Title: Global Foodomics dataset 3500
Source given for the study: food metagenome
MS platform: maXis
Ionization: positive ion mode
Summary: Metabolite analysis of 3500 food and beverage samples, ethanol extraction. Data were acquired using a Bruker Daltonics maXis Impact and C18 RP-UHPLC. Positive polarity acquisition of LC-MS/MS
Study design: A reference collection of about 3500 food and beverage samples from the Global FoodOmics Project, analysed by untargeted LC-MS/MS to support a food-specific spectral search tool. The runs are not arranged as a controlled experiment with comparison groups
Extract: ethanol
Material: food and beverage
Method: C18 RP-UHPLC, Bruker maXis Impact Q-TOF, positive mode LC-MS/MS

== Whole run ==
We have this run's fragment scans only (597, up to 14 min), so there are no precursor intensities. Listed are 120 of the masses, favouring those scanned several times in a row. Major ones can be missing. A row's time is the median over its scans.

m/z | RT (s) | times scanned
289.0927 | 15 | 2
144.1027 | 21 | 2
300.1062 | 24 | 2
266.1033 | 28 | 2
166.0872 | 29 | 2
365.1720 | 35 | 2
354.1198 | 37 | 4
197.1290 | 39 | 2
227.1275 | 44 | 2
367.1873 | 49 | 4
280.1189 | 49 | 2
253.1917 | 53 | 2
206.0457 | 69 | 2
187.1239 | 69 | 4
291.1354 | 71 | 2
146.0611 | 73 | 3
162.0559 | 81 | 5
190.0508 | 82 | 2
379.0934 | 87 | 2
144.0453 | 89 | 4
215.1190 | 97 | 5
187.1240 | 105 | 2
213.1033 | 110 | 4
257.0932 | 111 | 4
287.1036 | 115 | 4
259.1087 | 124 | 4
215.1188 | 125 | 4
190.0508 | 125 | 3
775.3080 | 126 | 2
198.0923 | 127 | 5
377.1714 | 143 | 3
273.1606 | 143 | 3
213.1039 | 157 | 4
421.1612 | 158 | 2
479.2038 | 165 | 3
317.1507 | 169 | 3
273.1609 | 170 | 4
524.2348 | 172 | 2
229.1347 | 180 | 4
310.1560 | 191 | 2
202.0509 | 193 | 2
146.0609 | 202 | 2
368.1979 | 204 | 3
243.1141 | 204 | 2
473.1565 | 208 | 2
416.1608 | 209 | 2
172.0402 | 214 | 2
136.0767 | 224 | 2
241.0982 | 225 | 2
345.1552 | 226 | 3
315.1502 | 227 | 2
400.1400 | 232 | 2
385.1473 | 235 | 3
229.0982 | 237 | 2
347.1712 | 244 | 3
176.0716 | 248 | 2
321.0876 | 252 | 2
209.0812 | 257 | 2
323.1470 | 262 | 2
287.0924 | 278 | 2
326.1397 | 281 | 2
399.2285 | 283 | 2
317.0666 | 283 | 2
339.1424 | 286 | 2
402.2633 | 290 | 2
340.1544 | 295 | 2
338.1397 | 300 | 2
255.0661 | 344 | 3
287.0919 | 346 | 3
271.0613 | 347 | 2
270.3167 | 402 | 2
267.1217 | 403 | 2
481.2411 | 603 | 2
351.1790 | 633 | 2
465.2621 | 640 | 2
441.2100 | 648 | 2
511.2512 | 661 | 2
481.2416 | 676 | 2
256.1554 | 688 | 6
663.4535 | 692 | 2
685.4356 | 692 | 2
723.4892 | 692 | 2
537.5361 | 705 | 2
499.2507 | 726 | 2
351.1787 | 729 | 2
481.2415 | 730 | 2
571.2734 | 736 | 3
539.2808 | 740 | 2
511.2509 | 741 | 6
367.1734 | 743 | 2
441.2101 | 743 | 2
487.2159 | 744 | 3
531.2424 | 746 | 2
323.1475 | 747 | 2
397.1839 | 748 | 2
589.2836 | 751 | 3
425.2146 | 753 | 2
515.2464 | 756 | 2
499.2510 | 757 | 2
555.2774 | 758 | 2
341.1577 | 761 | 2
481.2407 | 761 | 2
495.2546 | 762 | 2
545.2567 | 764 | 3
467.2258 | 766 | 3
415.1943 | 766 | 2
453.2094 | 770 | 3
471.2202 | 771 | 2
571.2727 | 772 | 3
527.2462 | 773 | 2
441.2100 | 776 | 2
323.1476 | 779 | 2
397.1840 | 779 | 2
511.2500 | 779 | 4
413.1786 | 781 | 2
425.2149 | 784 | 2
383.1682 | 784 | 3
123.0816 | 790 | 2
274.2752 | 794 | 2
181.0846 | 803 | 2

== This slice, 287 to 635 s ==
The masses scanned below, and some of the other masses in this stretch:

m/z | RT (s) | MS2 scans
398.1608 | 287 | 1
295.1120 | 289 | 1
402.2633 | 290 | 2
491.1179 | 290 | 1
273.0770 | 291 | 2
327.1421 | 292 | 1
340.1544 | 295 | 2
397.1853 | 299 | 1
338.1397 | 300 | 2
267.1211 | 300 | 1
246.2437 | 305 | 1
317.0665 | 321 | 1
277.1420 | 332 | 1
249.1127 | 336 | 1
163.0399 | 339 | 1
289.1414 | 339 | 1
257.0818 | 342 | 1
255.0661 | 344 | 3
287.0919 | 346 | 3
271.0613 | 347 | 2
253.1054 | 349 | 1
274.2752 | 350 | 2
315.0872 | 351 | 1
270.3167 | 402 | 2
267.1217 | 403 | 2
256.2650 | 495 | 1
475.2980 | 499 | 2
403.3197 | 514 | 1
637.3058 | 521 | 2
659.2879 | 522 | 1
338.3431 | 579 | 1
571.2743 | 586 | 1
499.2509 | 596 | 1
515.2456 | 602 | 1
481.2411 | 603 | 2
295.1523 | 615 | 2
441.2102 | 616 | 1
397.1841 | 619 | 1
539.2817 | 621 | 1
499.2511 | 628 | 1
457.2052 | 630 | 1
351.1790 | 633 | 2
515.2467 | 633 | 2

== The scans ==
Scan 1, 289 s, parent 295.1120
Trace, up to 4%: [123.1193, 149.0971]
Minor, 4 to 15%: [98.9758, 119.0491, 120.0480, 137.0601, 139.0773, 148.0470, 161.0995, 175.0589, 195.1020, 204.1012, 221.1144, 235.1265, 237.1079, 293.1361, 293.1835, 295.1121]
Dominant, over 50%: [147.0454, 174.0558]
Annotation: Formula candidates: C14H19N2O3S+ 0.62. Top candidate: [M+H]+ of C14H18N2O3S. Under C14H19N2O3S+: assigned ions: 237.1079 C12H17N2OS+, 195.1020 C11H15O3+, 174.0558 C10H8NO2+, 147.0454 C9H7O2+, 139.0773 C8H11O2+, 137.0601 C8H9O2+, 120.0480 C4H10NOS+, 119.0491 C8H7O+. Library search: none.

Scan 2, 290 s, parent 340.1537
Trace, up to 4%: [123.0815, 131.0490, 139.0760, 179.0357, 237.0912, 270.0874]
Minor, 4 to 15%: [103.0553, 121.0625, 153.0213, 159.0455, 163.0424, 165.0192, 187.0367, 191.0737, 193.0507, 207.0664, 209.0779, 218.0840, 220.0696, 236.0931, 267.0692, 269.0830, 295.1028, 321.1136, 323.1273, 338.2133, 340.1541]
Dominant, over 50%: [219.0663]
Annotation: Ion formula probably C20H22NO4+. A better scan would help confirm this.
Peaks: 340.1541: C20H22NO4+ (precursor) | 269.0830: C16H13O4+ (C4H9N lost) | 236.0931: C12H14NO4+ | 219.0663: C12H11O4+ | 218.0840: C12H12NO3+ | 207.0664: C11H11O4+ | 193.0507: C10H9O4+ | 165.0192: C8H5O4+ | 159.0455: C10H7O2+ | 103.0553: C8H7+

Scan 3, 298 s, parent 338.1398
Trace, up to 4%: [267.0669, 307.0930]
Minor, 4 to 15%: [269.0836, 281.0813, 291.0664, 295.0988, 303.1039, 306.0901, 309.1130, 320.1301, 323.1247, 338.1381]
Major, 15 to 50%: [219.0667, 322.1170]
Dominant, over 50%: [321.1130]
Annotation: Ion formula C20H20NO4+; adduct and structure open.
Peaks: 338.1381: C20H20NO4+ (precursor) | 321.1130: C20H17O4+ (NH3 lost) | 320.1301: C20H18NO3+ (H2O lost) | 309.1130: C19H17O4+ (CH3N lost) | 306.0901: C19H14O4+• | 303.1039: C20H15O3+ (H2O + NH3 lost) | 295.0988: C18H15O4+ (C2H5N lost) | 281.0813: C17H13O4+ (C3H7N lost) | 269.0836: C16H13O4+ (C4H7N lost) | 219.0667: C12H11O4+

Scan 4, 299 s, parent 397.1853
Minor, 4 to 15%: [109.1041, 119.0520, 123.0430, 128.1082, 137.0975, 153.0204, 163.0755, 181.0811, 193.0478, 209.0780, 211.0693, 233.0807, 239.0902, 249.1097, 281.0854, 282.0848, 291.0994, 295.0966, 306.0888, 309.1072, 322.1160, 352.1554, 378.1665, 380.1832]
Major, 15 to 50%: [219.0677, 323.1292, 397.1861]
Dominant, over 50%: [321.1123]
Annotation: By mass alone: 137.0975 C9H13O+, 128.1082 C7H14NO+. No formula scored well. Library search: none.

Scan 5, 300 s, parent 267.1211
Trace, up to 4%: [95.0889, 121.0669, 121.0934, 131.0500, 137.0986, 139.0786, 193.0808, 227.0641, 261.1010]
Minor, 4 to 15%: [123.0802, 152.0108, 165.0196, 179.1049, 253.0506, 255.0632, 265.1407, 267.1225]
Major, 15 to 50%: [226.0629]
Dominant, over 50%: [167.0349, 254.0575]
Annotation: Ion formula probably C12H20NaO5+. This spectrum alone may not be enough to confirm it. Much of the strong signal is not assigned to this ion.

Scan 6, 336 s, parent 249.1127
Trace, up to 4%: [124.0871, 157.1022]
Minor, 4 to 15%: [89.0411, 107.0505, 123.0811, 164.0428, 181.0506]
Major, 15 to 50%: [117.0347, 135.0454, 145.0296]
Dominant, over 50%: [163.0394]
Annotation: Ion formula C14H17O4+; adduct and structure open. Likely class: Cinnamic acids and derivatives.
Peaks: 181.0506: C9H9O4+ (C5H8 lost) | 163.0394: C9H7O3+ (C5H10O lost) | 145.0296: C9H5O2+ | 135.0454: C8H7O2+ | 123.0811: C8H11O+ | 117.0347: C8H5O+ | 107.0505: C7H7O+
Ranked candidates for C14H16O4 [M+H]+: Prenyl caffeate, CC(C)=CCOC(=O)C=Cc1ccc(O)c(O)c1, p=23% | 2-methylbut-2-enyl 3-(3,4-dihydroxyphenyl)prop-2-enoate, CC=C(C)COC(=O)C=Cc1ccc(O)c(O)c1, p=7% | pent-4-enyl (E)-3-(3,4-dihydroxyphenyl)prop-2-enoate, C=CCCCOC(=O)C=Cc1ccc(O)c(O)c1, p=5% | other, p=65%

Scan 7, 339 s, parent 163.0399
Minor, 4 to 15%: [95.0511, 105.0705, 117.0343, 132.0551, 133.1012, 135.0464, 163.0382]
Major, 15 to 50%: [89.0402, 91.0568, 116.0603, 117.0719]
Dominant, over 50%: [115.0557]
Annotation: Likely formula C9H6O3 ([M+H]+, ion C9H7O3+).

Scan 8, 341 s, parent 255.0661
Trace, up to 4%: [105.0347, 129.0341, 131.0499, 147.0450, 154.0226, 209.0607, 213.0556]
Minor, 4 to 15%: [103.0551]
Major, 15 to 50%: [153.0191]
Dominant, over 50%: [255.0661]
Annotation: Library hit: Chrysin; C15H10O4; [M+H]+; O=c1cc(-c2ccccc2)oc2cc(O)cc(O)c12. Could also be 7,4'-Dihydroxyflavone (O=c1cc(-c2ccc(O)cc2)oc2cc(O)ccc12).
Peaks: 255.0661: C15H11O4+ (precursor) | 213.0556: C13H9O3+ (C2H2O lost) | 209.0607: C14H9O2+ (CH2O2 lost) | 153.0191: C7H5O4+ | 147.0450: C9H7O2+ | 129.0341: C9H5O+ | 105.0347: C7H5O+ | 103.0551: C8H7+

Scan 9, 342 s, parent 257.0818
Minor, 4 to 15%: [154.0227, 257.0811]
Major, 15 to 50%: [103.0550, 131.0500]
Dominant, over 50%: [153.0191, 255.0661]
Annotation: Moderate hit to Pinocembrin, c1ccccc1C1CC(=O)c2c(O)cc(O)cc2O1; C15H12O4 as [M+H]+. The formula is firmer than the structure.
Peaks: 257.0811: C15H13O4+ (precursor) | 153.0191: C7H5O4+ | 131.0500: C9H7O+ | 103.0550: C8H7+

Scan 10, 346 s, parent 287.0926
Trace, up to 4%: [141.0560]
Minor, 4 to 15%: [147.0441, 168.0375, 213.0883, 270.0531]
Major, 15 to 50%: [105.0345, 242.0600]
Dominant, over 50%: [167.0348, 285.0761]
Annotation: Likely formula C16H14O5 ([M+H]+, ion C16H15O5+).
Peaks: 242.0600: C14H10O4+• | 167.0348: C8H7O4+ | 147.0441: C9H7O2+ | 105.0345: C7H5O+
Ranked candidates for C16H14O5 [M+H]+: Sakuranetin, COc1cc(O)c2c(c1)OC(c1ccc(O)cc1)CC2=O, p=23% | Helichrysetin, COc1cc(O)cc(O)c1C(=O)C=Cc1ccc(O)cc1, p=11% | COc1cc(O)cc2c1C(=O)CC(c1ccc(O)cc1)O2, p=6% | Poriol, Cc1c(O)cc2c(c1O)C(=O)CC(c1ccc(O)cc1)O2, p=3% | other, p=57%

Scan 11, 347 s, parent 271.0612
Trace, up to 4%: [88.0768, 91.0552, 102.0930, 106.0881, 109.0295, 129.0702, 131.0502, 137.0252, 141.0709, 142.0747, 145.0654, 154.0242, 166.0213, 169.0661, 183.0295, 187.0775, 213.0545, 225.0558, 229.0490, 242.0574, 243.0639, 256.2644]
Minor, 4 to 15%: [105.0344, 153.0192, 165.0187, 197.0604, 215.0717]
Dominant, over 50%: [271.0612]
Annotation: Ion formula C15H11O5+; adduct and structure open.
Peaks: 271.0612: C15H11O5+ (precursor) | 242.0574: C14H10O4+• | 225.0558: C14H9O3+ (CH2O2 lost) | 215.0717: C13H11O3+ (C2O2 lost) | 197.0604: C13H9O2+ (C2H2O3 lost) | 187.0775: C12H11O2+ (C3O3 lost) | 183.0295: C8H7O5+ (C7H4 lost) | 169.0661: C12H9O+ | 165.0187: C8H5O4+ | 153.0192: C7H5O4+ | 141.0709: C11H9+ | 137.0252: C7H5O3+ | 131.0502: C9H7O+ | 109.0295: C6H5O2+ | 105.0344: C7H5O+ | 91.0552: C7H7+

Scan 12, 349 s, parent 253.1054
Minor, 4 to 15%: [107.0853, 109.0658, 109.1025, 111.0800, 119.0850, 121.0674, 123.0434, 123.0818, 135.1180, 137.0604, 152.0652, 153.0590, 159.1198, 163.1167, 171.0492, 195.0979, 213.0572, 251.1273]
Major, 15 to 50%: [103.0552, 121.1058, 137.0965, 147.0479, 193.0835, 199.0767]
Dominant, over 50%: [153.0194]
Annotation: Ion formula probably C11H18NaO5+. This spectrum alone may not be enough to confirm it.

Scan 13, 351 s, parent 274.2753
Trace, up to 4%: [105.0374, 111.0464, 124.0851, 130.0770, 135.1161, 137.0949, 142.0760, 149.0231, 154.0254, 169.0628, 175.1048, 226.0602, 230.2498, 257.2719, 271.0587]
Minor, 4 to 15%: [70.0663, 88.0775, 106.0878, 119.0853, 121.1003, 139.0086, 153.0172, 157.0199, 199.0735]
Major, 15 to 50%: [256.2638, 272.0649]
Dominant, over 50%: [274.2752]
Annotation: Ion formula probably C16H36NO2+.

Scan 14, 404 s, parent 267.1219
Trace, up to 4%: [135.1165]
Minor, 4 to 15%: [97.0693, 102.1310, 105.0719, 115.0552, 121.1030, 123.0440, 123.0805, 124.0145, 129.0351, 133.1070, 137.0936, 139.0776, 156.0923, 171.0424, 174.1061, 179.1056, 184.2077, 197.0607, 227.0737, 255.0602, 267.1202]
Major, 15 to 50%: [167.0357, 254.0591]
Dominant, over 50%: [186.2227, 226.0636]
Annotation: Ion formula probably C14H19O5+. This spectrum alone may not be enough to confirm it. Much of the strong signal is not assigned to this ion.

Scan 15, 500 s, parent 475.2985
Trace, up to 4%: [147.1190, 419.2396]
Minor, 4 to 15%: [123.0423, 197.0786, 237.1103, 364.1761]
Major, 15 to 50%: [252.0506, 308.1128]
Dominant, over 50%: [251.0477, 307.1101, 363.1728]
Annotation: Likely formula C28H43O4P ([M+H]+, ion C28H44O4P+).
Peaks: 363.1728: C20H28O4P+ | 307.1101: C16H20O4P+ | 251.0477: C12H12O4P+

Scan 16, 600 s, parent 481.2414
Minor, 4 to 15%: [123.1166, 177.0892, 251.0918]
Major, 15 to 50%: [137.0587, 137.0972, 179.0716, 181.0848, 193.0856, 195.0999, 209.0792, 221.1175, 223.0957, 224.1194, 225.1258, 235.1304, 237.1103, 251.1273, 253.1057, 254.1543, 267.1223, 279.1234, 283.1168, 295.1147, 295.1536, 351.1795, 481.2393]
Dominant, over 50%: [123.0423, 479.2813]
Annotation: Likely formula C23H38O9 ([M+Na]+, ion C23H38NaO9+). A better scan would help confirm this.
Peaks: 481.2393: C23H38NaO9+ (precursor) | 351.1795: C17H28NaO6+ | 295.1536: C14H24NaO5+ | 283.1168: C12H20NaO6+ | 267.1223: C12H20NaO5+ | 254.1543: C14H22O4+• | 253.1057: C11H18NaO5+ | 251.1273: C12H20NaO4+ | 237.1103: C11H18NaO4+ | 235.1304: C12H20NaO3+ | 225.1258: C14H18NaO+ | 223.0957: C10H16NaO4+ | 209.0792: C9H14NaO4+ | 195.0999: C9H16NaO3+ | 193.0856: C9H14NaO3+ | 181.0848: C8H14NaO3+ | 179.0716: C10H11O3+ | 177.0892: C9H14NaO2+ | 137.0972: C9H13O+ | 137.0587: C6H10NaO2+ | 123.1166: C9H15+ | 123.0423: C5H8NaO2+

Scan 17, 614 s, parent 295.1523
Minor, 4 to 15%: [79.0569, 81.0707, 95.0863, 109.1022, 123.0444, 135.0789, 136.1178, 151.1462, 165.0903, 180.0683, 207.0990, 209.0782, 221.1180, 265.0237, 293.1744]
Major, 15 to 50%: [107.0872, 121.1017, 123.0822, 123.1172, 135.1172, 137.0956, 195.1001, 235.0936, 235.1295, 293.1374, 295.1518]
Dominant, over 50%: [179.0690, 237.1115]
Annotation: By mass alone: 135.1172 C10H15+, 123.1172 C9H15+, 123.0822 C8H11O+, 121.1017 C9H13+, 109.1022 C8H13+, 107.0872 C8H11+, 95.0863 C7H11+, 81.0707 C6H9+. No formula scored well. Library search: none.

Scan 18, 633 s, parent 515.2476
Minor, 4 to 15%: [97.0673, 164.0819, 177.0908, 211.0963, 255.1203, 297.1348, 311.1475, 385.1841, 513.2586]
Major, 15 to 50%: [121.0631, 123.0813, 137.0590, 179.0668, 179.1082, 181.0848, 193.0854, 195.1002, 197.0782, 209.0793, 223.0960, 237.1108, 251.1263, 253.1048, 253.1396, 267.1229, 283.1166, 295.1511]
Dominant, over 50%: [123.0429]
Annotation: Ion formula probably C23H40NaO11+. A better scan would help confirm this.
Peaks: 385.1841: C17H30NaO8+ | 311.1475: C14H24NaO6+ | 283.1166: C12H20NaO6+ | 255.1203: C11H20NaO5+ | 253.1048: C11H18NaO5+ | 251.1263: C12H20NaO4+ | 237.1108: C11H18NaO4+ | 223.0960: C10H16NaO4+ | 211.0963: C9H16NaO4+ | 209.0793: C9H14NaO4+ | 195.1002: C9H16NaO3+ | 193.0854: C9H14NaO3+ | 181.0848: C8H14NaO3+ | 179.1082: C11H15O2+ | 177.0908: C9H14NaO2+ | 137.0590: C6H10NaO2+ | 123.0813: C8H11O+ | 123.0429: C5H8NaO2+ | 121.0631: C6H10NaO+

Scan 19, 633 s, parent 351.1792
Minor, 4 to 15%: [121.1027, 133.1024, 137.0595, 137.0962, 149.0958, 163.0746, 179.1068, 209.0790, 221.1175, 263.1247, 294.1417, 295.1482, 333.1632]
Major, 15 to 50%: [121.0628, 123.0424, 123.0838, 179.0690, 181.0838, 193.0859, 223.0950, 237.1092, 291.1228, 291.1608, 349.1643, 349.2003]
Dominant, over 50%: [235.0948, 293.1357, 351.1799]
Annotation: Likely formula C17H28O6 ([M+Na]+, ion C17H28NaO6+).
Peaks: 351.1799: C17H28NaO6+ (precursor) | 291.1608: C17H23O4+ | 291.1228: C14H20NaO5+ (C3H8O lost) | 235.0948: C11H16NaO4+ | 223.0950: C10H16NaO4+ | 209.0790: C9H14NaO4+ | 181.0838: C8H14NaO3+ | 179.1068: C11H15O2+ | 179.0690: C8H12NaO3+ | 163.0746: C8H12NaO2+ | 137.0962: C9H13O+ | 133.1024: C10H13+ | 123.0424: C5H8NaO2+ | 121.1027: C9H13+ | 121.0628: C6H10NaO+

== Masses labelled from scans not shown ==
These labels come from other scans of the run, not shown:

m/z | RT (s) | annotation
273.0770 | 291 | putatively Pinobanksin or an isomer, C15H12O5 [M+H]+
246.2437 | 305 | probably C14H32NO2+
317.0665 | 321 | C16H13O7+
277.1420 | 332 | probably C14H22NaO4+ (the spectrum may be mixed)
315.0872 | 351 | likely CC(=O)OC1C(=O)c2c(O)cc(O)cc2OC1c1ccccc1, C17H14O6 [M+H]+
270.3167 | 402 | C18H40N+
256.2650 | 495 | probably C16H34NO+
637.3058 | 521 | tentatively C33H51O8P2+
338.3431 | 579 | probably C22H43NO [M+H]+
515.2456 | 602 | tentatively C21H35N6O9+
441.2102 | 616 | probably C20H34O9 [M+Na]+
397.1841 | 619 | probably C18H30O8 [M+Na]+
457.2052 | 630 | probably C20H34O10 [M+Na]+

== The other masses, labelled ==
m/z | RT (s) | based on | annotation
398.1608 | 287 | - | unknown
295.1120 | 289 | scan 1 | unknown
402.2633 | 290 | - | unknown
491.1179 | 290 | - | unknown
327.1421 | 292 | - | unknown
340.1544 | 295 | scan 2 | tentatively C20H22NO4+
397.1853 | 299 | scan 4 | unknown
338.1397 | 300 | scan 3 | C20H20NO4+
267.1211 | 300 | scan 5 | tentatively C12H20NaO5+ (the spectrum may be mixed)
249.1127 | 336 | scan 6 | C14H17O4+
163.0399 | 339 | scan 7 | probably C9H6O3 [M+H]+
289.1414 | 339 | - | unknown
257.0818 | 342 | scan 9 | tentatively Pinocembrin or an isomer, C15H12O4 [M+H]+
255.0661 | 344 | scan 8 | putatively Chrysin or an isomer, C15H10O4 [M+H]+
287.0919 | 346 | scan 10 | probably C16H14O5 [M+H]+
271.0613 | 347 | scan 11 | C15H11O5+
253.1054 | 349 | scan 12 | tentatively C11H18NaO5+
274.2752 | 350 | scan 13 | tentatively C16H36NO2+
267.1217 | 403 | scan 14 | tentatively C14H19O5+ (the spectrum may be mixed)
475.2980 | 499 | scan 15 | probably C28H43O4P [M+H]+
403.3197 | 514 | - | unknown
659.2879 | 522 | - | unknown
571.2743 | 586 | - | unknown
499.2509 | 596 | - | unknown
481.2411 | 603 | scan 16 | probably C23H38O9 [M+Na]+
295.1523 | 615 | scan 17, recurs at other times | unknown (perhaps background, or a peak's tail)
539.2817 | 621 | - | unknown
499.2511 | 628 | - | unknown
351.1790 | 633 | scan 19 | probably C17H28O6 [M+Na]+
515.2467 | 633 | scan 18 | tentatively C23H40NaO11+